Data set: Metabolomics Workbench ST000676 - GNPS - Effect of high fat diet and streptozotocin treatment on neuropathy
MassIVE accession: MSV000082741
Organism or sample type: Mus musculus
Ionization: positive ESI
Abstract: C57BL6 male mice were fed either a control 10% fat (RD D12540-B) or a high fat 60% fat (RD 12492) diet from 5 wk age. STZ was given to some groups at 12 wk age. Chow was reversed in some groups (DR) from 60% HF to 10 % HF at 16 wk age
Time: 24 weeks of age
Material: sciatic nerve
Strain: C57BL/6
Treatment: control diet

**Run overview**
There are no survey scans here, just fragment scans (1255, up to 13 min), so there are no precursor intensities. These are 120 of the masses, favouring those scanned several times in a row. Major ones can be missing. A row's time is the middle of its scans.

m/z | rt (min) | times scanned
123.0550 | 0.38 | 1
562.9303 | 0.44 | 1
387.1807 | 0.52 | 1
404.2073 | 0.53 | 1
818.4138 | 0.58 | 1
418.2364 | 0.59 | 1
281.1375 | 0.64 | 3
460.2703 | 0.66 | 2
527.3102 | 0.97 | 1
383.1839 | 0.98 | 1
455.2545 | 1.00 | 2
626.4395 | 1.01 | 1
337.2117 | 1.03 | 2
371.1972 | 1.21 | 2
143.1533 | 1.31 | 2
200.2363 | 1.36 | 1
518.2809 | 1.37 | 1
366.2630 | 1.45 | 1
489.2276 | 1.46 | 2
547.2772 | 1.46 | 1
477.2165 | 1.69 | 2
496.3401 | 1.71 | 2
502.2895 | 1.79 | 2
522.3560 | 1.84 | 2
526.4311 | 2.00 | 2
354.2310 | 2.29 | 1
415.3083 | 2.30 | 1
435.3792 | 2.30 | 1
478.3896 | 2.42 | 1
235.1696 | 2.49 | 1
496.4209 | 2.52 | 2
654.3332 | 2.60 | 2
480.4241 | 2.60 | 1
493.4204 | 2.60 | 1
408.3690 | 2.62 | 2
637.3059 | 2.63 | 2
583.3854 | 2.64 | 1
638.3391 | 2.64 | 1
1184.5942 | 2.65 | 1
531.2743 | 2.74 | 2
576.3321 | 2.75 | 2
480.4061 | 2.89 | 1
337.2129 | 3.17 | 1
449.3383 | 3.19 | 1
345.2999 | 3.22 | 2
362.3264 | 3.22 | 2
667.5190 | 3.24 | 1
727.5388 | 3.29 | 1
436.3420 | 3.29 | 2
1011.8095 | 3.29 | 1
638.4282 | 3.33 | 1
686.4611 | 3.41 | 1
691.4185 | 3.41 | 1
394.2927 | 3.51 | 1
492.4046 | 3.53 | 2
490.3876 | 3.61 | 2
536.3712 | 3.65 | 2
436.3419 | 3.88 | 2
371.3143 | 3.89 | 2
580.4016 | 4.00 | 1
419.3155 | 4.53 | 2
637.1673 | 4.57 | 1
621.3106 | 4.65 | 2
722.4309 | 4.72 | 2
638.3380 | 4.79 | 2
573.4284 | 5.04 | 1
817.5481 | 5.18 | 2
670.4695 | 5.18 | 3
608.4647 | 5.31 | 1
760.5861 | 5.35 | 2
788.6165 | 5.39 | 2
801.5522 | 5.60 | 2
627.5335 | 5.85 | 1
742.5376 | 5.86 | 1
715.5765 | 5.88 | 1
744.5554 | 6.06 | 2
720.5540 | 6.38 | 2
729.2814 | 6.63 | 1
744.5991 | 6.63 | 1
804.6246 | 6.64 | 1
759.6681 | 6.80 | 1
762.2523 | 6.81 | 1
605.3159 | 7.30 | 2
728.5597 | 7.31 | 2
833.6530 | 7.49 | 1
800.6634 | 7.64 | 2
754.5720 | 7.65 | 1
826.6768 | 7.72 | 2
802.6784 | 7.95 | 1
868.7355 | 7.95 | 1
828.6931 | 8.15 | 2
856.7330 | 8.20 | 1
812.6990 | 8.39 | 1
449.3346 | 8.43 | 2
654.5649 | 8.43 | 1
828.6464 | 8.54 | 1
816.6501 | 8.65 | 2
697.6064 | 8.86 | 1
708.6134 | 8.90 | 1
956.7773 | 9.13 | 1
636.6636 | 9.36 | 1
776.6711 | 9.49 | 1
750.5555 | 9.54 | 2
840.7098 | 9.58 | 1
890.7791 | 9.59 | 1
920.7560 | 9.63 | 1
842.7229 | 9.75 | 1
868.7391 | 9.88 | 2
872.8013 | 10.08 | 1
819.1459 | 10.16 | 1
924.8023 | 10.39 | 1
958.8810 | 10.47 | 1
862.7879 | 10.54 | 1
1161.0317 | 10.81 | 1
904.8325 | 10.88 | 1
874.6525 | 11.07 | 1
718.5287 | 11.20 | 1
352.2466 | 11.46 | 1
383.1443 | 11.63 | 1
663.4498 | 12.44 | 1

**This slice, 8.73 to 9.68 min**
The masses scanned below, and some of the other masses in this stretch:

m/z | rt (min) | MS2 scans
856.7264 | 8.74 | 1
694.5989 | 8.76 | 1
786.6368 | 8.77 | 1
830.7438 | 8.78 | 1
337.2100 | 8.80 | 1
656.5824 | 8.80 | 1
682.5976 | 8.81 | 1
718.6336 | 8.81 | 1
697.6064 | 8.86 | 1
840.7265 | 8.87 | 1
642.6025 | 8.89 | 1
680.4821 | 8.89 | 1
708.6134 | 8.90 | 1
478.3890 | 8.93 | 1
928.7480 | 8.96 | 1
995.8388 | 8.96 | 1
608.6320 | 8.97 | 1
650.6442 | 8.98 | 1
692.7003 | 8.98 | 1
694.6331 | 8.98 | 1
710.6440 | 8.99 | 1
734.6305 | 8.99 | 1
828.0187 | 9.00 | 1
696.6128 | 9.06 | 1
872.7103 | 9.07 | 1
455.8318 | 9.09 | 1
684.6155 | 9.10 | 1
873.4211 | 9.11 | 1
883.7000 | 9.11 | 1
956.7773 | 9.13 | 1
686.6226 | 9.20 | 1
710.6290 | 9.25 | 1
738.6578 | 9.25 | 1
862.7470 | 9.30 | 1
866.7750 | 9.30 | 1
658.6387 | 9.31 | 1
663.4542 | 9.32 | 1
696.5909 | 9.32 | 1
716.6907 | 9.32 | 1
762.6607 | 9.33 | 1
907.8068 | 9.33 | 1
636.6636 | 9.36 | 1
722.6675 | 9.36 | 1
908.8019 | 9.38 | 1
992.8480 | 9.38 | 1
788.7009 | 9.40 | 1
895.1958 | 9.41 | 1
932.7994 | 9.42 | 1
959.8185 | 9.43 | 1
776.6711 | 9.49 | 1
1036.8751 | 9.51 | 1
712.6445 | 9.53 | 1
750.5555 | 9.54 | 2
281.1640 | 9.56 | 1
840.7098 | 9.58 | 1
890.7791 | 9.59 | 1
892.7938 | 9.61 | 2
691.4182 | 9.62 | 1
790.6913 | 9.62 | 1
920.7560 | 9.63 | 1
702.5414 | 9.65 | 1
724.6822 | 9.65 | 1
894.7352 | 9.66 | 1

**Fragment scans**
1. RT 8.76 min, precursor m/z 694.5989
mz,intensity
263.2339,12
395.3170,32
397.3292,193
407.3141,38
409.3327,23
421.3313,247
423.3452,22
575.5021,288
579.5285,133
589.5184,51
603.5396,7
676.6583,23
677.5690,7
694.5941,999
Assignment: C42H80NO6+; most likely C42H76O6 as [M+NH4]+. No structure assigned. Class: Glycerolipids.
Peak assignments:
m/z 397.3292 C24H45O4+
m/z 407.3141 C25H43O4+
m/z 421.3313 C26H45O4+
m/z 423.3452 C26H47O4+
m/z 575.5021 C37H67O4+
m/z 589.5184 C38H69O4+
m/z 694.5941 C42H80NO6+ (precursor)

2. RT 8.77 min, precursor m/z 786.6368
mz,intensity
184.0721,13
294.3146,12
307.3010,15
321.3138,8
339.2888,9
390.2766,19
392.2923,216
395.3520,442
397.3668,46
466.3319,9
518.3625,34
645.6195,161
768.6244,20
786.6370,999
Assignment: C45H89NO7P+; most likely C45H88NO7P as [M+H]+. No structure assigned.
Peak assignments:
m/z 395.3520 C25H47O3+
m/z 397.3668 C25H49O3+
m/z 645.6195 C43H81O3+
m/z 768.6244 C45H87NO6P+ (H2O lost)
m/z 786.6370 C45H89NO7P+ (precursor)

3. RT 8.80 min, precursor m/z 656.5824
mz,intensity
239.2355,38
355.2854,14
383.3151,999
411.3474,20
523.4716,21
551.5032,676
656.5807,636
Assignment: Level 3: TG 36:0 | C39H74O6 | [M+NH4]+.
Peak assignments:
m/z 383.3151 C23H43O4+
m/z 551.5032 C35H67O4+
m/z 656.5807 C39H78NO6+ (precursor)

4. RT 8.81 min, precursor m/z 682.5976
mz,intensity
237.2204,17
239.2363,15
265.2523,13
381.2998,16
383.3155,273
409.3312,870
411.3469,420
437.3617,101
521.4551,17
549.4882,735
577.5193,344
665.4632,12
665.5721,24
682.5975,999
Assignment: The ion is C41H80NO6+. Class: Glycerolipids.
Peak assignments:
m/z 383.3155 C23H43O4+
m/z 409.3312 C25H45O4+
m/z 411.3469 C25H47O4+
m/z 437.3617 C27H49O4+
m/z 682.5975 C41H80NO6+ (precursor)

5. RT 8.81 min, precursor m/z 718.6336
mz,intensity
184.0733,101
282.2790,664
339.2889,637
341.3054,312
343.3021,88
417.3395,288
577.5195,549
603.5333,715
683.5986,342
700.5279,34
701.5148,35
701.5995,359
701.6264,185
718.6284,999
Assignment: The ion is C45H84NO5+. Class: Glycerolipids.
Peak assignments:
m/z 282.2790 C18H36NO+
m/z 339.2889 C21H39O3+
m/z 341.3054 C21H41O3+
m/z 577.5195 C37H69O4+
m/z 603.5333 C39H71O4+
m/z 683.5986 C45H79O4+ (H2O + NH3 lost)
m/z 701.6264 C45H83NO4+•
m/z 718.6284 C45H84NO5+ (precursor)

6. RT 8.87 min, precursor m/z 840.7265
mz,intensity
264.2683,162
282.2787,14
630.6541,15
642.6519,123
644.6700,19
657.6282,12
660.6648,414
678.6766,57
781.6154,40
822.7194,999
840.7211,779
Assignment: C50H98NO8+; most likely C50H97NO8 as [M+H]+. No structure assigned.
Peak assignments:
m/z 264.2683 C18H34N+
m/z 642.6519 C44H84NO+
m/z 660.6648 C44H86NO2+
m/z 678.6766 C44H88NO3+
m/z 822.7194 C50H96NO7+ (H2O lost)
m/z 840.7211 C50H98NO8+ (precursor)

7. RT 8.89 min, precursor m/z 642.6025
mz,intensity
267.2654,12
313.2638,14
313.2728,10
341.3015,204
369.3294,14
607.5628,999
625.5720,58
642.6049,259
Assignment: The fragments point to diacylglycerol: DG 18:0_18:0, C39H76O5, [M+NH4]+.
Peak assignments:
m/z 607.5628 C39H75O4+ (H2O + NH3 lost)
m/z 625.5720 C39H77O5+ (NH3 lost)
m/z 642.6049 C39H80NO5+ (precursor)

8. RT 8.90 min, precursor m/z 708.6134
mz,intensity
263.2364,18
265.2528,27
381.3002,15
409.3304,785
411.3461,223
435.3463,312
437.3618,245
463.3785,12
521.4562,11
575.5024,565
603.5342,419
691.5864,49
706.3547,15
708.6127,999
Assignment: triacylglycerol; TG 40:2; C43H78O6; [M+NH4]+. Only the total of carbons and double bonds is known.
Peak assignments:
m/z 409.3304 C25H45O4+
m/z 411.3461 C25H47O4+
m/z 435.3463 C27H47O4+
m/z 437.3618 C27H49O4+
m/z 575.5024 C37H67O4+
m/z 603.5342 C39H71O4+
m/z 691.5864 C43H79O6+ (NH3 lost)
m/z 708.6127 C43H82NO6+ (precursor)

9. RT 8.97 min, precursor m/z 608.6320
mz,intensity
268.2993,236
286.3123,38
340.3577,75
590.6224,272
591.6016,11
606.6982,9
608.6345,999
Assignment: C40H82NO2+; most likely C40H81NO2 as [M+H]+. No structure assigned.
Peak assignments:
m/z 268.2993 C18H38N+
m/z 340.3577 C22H46NO+
m/z 590.6224 C40H80NO+ (H2O lost)
m/z 608.6345 C40H82NO2+ (precursor)

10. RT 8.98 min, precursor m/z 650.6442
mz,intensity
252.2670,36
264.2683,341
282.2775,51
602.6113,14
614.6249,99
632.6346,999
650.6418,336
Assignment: [M+H]+ of Cer 18:1;O2/24:0, C42H83NO3 (rule-based lipid annotation). Double-bond positions are not determined.
Peak assignments:
m/z 264.2683 C18H34N+
m/z 282.2775 C18H36NO+
m/z 614.6249 C42H80NO+ (2 H2O lost)
m/z 632.6346 C42H82NO2+ (H2O lost)
m/z 650.6418 C42H84NO3+ (precursor)

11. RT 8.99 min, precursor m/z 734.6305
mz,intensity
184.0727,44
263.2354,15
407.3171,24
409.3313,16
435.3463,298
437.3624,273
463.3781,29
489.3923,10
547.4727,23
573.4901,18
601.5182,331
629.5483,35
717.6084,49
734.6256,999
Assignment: Level 3: TG 42:3 | C45H80O6 | [M+NH4]+.
Peak assignments:
m/z 263.2354 C18H31O+
m/z 409.3313 C25H45O4+
m/z 435.3463 C27H47O4+
m/z 437.3624 C27H49O4+
m/z 463.3781 C29H51O4+
m/z 547.4727 C35H63O4+
m/z 601.5182 C39H69O4+
m/z 629.5483 C41H73O4+
m/z 734.6256 C45H84NO6+ (precursor)

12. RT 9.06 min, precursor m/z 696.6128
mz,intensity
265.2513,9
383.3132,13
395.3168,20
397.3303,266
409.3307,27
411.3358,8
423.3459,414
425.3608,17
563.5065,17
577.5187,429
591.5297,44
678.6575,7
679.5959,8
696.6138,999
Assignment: C42H82NO6+; most likely C42H78O6 as [M+NH4]+. No structure assigned.
Peak assignments:
m/z 397.3303 C24H45O4+
m/z 409.3307 C25H45O4+
m/z 423.3459 C26H47O4+
m/z 577.5187 C37H69O4+
m/z 591.5297 C38H71O4+
m/z 696.6138 C42H82NO6+ (precursor)

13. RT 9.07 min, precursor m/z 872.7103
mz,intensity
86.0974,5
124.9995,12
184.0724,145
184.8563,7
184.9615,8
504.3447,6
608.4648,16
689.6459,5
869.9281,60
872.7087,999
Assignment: Fragments are those of a phosphatidylcholine. Mass fits PC 42:1, C50H98NO8P, as [M+H]+.
Peak assignments:
m/z 124.9995 C2H6O4P+
m/z 184.0724 C5H15NO4P+
m/z 608.4648 C32H67NO7P+
m/z 872.7087 C50H99NO8P+ (precursor)

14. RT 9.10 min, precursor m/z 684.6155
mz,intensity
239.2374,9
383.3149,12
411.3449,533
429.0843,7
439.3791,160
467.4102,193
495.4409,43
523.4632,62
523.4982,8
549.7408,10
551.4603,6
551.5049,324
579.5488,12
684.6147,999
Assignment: The ion is C41H82NO6+.
Peak assignments:
m/z 411.3449 C25H47O4+
m/z 439.3791 C27H51O4+
m/z 467.4102 C29H55O4+
m/z 495.4409 C31H59O4+
m/z 551.5049 C38H65NO+•
m/z 684.6147 C41H82NO6+ (precursor)

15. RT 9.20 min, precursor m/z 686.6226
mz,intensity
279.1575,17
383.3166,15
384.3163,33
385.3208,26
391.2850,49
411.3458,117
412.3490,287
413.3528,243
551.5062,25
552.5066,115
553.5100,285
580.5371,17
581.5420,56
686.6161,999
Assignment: Tentative composition C41H82NO6+. The selected precursor is its M+2 isotope peak.

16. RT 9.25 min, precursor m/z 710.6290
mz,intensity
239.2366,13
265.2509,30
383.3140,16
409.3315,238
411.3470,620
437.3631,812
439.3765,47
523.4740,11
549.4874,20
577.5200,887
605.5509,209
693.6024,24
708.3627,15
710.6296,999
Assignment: The ion is C43H84NO6+.
Peak assignments:
m/z 409.3315 C25H45O4+
m/z 411.3470 C25H47O4+
m/z 437.3631 C27H49O4+
m/z 439.3765 C27H51O4+
m/z 710.6296 C43H84NO6+ (precursor)

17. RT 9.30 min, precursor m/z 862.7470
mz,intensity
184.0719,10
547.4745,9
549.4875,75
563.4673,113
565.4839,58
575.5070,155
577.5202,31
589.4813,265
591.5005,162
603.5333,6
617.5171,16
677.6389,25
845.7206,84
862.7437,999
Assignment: The ion is C53H100NO7+.
Peak assignments:
m/z 549.4875 C35H65O4+
m/z 563.4673 C35H63O5+
m/z 565.4839 C35H65O5+
m/z 577.5202 C37H69O4+
m/z 589.4813 C37H65O5+
m/z 677.6389 C44H85O4+
m/z 845.7206 C53H97O7+ (NH3 lost)
m/z 862.7437 C53H100NO7+ (precursor)

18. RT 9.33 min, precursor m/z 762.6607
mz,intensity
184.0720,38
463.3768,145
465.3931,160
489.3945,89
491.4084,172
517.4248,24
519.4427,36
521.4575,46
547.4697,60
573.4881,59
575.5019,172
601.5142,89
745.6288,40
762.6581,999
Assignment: [M+NH4]+ of TG 44:3, C47H84O6 (rule-based lipid annotation). Sum composition; the individual chains are not resolved.
Peak assignments:
m/z 463.3768 C29H51O4+
m/z 465.3931 C29H53O4+
m/z 489.3945 C31H53O4+
m/z 491.4084 C31H55O4+
m/z 517.4248 C33H57O4+
m/z 521.4575 C33H61O4+
m/z 547.4697 C35H63O4+
m/z 573.4881 C37H65O4+
m/z 575.5019 C37H67O4+
m/z 601.5142 C39H69O4+
m/z 745.6288 C47H85O6+ (NH3 lost)
m/z 762.6581 C47H88NO6+ (precursor)

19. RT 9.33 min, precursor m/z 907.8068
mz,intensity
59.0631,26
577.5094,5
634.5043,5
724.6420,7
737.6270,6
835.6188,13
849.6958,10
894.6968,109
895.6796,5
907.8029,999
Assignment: The ion is C55H107N2O7+. Another ion of the same compound would help confirm this.

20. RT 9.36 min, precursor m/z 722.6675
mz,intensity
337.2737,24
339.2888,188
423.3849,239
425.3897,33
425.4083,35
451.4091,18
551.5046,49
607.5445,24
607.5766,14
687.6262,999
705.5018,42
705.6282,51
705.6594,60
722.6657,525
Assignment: DG 18:1_24:1, C45H84O5, [M+NH4]+; diacylglycerol by its class-specific fragments.
Peak assignments:
m/z 339.2888 C21H39O3+
m/z 551.5046 C35H67O4+
m/z 687.6262 C45H83O4+ (H2O + NH3 lost)
m/z 722.6657 C45H88NO5+ (precursor)

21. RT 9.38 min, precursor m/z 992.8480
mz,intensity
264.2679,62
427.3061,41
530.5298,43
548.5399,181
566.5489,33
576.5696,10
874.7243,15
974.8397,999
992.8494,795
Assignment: C60H114NO9+; most likely C60H113NO9 as [M+H]+. No structure assigned.
Peak assignments:
m/z 264.2679 C18H34N+
m/z 548.5399 C36H70NO2+
m/z 974.8397 C60H112NO8+ (H2O lost)
m/z 992.8494 C60H114NO9+ (precursor)
Structure candidates for C60H113NO9 [M+H]+, most likely first:
CCCCCCCCC=CCCCCCCCC(=O)OCC1OC(OCC(NC(=O)CCCCCCCCCCCCCCCCC)C(O)C=CCCCCCCCCCCCCC)C(O)C(O)C1O (in silico), p=9%
CCCCCCC=CCCCCCCCCCC(=O)OC1C(OCC(NC(=O)CCCCCCCCCCCCCCCCC)C(O)C=CCCCCCCCCCCCCC)OC(CO)C(O)C1O (in silico), p=6%
something else, p=85%

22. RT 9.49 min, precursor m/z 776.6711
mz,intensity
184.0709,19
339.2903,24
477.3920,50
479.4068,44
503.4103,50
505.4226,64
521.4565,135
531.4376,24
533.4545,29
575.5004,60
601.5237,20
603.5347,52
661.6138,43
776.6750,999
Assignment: The ion is C48H90NO6+.
Peak assignments:
m/z 339.2903 C24H37N+•
m/z 477.3920 C30H53O4+
m/z 479.4068 C30H55O4+
m/z 503.4103 C32H55O4+
m/z 505.4226 C32H57O4+
m/z 521.4565 C33H61O4+
m/z 531.4376 C34H59O4+
m/z 533.4545 C34H61O4+
m/z 575.5004 C37H67O4+
m/z 603.5347 C39H71O4+
m/z 776.6750 C48H90NO6+ (precursor)

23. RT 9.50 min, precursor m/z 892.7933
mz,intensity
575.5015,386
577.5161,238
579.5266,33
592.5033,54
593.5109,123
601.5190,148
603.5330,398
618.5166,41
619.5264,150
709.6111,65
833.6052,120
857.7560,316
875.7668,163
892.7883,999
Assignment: C55H106NO7+; most likely C55H102O7 as [M+NH4]+. No structure assigned.
Peak assignments:
m/z 575.5015 C37H67O4+
m/z 577.5161 C37H69O4+
m/z 592.5033 C37H68O5+•
m/z 593.5109 C37H69O5+
m/z 603.5330 C39H71O4+
m/z 618.5166 C39H70O5+•
m/z 619.5264 C39H71O5+
m/z 857.7560 C55H101O6+ (H2O + NH3 lost)
m/z 875.7668 C55H103O7+ (NH3 lost)
m/z 892.7883 C55H106NO7+ (precursor)

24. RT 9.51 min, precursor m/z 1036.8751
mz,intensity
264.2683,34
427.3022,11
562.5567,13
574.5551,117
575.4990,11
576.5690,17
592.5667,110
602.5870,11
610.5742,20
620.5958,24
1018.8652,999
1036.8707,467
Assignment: C62H118NO10+; most likely C62H117NO10 as [M+H]+. No structure assigned. Class: Sphingolipids.
Peak assignments:
m/z 574.5551 C38H72NO2+
m/z 592.5667 C38H74NO3+
m/z 1018.8652 C62H116NO9+ (H2O lost)
m/z 1036.8707 C62H118NO10+ (precursor)

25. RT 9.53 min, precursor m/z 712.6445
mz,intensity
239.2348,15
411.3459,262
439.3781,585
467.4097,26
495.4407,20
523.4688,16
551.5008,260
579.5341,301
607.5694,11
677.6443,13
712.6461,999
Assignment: Lipid: TG 40:0 (C43H82O6, [M+NH4]+).
Peak assignments:
m/z 411.3459 C25H47O4+
m/z 439.3781 C27H51O4+
m/z 467.4097 C29H55O4+
m/z 551.5008 C35H67O4+
m/z 579.5341 C37H71O4+
m/z 712.6461 C43H86NO6+ (precursor)

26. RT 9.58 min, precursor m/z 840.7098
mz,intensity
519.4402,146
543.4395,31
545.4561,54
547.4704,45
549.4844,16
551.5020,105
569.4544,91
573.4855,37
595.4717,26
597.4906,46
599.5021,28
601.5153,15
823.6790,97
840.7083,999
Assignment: The ion is C53H94NO6+.
Peak assignments:
m/z 519.4402 C33H59O4+
m/z 543.4395 C35H59O4+
m/z 545.4561 C35H61O4+
m/z 547.4704 C35H63O4+
m/z 549.4844 C35H65O4+
m/z 551.5020 C35H67O4+
m/z 569.4544 C37H61O4+
m/z 573.4855 C37H65O4+
m/z 595.4717 C39H63O4+
m/z 599.5021 C39H67O4+
m/z 601.5153 C39H69O4+
m/z 823.6790 C53H91O6+ (NH3 lost)
m/z 840.7083 C53H94NO6+ (precursor)

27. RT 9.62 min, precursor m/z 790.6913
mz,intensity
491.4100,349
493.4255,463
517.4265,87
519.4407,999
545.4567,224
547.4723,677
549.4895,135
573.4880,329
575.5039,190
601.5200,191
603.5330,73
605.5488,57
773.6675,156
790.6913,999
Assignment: Level 3: TG 46:3 | C49H88O6 | [M+NH4]+.
Peak assignments:
m/z 491.4100 C31H55O4+
m/z 493.4255 C31H57O4+
m/z 517.4265 C33H57O4+
m/z 519.4407 C33H59O4+
m/z 545.4567 C35H61O4+
m/z 547.4723 C35H63O4+
m/z 573.4880 C37H65O4+
m/z 575.5039 C37H67O4+
m/z 601.5200 C39H69O4+
m/z 603.5330 C39H71O4+
m/z 605.5488 C39H73O4+
m/z 790.6913 C49H92NO6+ (precursor)

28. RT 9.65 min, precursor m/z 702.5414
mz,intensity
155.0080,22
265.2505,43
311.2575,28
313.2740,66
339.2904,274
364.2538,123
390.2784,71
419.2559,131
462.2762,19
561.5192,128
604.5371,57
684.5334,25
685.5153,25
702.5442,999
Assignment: C39H77NO7P+; most likely C39H76NO7P as [M+H]+. No structure assigned.
Peak assignments:
m/z 265.2505 C18H33O+
m/z 311.2575 C19H35O3+
m/z 313.2740 C19H37O3+
m/z 339.2904 C24H37N+•
m/z 419.2559 C21H40O6P+
m/z 561.5192 C37H69O3+
m/z 604.5371 C35H75NO4P+ (C4H2O3 lost)
m/z 684.5334 C39H75NO6P+ (H2O lost)
m/z 685.5153 C39H74O7P+ (NH3 lost)
m/z 702.5442 C39H77NO7P+ (precursor)

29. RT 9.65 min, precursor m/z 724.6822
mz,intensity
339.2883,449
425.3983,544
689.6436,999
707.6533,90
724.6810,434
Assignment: C45H90NO5+; most likely C45H86O5 as [M+NH4]+. No structure assigned.
Peak assignments:
m/z 339.2883 C21H39O3+
m/z 425.3983 C27H53O3+
m/z 689.6436 C45H85O4+ (H2O + NH3 lost)
m/z 707.6533 C45H87O5+ (NH3 lost)
m/z 724.6810 C45H90NO5+ (precursor)

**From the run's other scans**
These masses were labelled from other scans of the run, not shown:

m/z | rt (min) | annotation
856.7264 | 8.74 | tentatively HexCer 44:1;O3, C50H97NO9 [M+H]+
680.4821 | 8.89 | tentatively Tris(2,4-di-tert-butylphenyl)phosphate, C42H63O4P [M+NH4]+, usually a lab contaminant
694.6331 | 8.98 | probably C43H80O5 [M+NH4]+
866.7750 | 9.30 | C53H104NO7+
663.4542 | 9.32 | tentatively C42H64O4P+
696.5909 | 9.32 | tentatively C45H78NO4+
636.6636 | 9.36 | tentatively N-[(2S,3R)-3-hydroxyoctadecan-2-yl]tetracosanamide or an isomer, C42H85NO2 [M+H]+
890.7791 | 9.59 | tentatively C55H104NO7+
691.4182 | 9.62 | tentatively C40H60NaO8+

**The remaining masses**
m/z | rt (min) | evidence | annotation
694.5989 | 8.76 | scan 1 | probably C42H76O6 [M+NH4]+
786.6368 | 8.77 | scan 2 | probably C45H88NO7P [M+H]+
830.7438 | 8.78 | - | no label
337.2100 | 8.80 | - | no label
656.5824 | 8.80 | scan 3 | TG 36:0, C39H74O6 [M+NH4]+
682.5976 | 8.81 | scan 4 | C41H80NO6+
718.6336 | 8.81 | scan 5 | C45H84NO5+
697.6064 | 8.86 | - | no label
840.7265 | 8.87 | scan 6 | probably C50H97NO8 [M+H]+
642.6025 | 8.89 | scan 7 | DG 18:0_18:0, C39H76O5 [M+NH4]+
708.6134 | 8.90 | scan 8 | TG 40:2, C43H78O6 [M+NH4]+
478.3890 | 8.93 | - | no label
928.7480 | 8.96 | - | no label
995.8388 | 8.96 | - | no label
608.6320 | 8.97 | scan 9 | probably C40H81NO2 [M+H]+
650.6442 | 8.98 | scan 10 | Cer 18:1;O2/24:0, C42H83NO3 [M+H]+
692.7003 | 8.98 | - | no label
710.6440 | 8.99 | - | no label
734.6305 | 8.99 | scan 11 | TG 42:3, C45H80O6 [M+NH4]+
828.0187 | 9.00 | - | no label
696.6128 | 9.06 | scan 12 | probably C42H78O6 [M+NH4]+
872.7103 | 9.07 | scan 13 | PC 42:1, C50H98NO8P [M+H]+
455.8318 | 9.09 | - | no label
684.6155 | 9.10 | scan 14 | C41H82NO6+
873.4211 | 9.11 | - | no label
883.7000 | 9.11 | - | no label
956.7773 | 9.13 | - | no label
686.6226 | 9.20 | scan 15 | perhaps an isotope peak of C41H82NO6+
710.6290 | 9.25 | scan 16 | C43H84NO6+
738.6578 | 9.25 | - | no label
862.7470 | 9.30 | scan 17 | C53H100NO7+
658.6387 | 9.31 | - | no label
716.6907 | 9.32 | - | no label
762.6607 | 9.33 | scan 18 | TG 44:3, C47H84O6 [M+NH4]+
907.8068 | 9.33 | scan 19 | probably C55H107N2O7+
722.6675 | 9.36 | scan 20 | DG 18:1_24:1, C45H84O5 [M+NH4]+
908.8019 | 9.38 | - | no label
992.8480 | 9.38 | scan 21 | probably C60H113NO9 [M+H]+
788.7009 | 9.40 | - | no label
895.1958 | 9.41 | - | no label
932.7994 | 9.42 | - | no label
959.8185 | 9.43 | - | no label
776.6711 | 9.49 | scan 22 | C48H90NO6+
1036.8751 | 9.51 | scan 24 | probably C62H117NO10 [M+H]+
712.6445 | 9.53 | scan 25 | TG 40:0, C43H82O6 [M+NH4]+
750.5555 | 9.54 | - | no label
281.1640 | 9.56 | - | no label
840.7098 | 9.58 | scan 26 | C53H94NO6+
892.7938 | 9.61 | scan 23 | probably C55H102O7 [M+NH4]+
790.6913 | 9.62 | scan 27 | TG 46:3, C49H88O6 [M+NH4]+
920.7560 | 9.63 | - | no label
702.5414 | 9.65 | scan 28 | probably C39H76NO7P [M+H]+
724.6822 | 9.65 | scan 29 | probably C45H86O5 [M+NH4]+
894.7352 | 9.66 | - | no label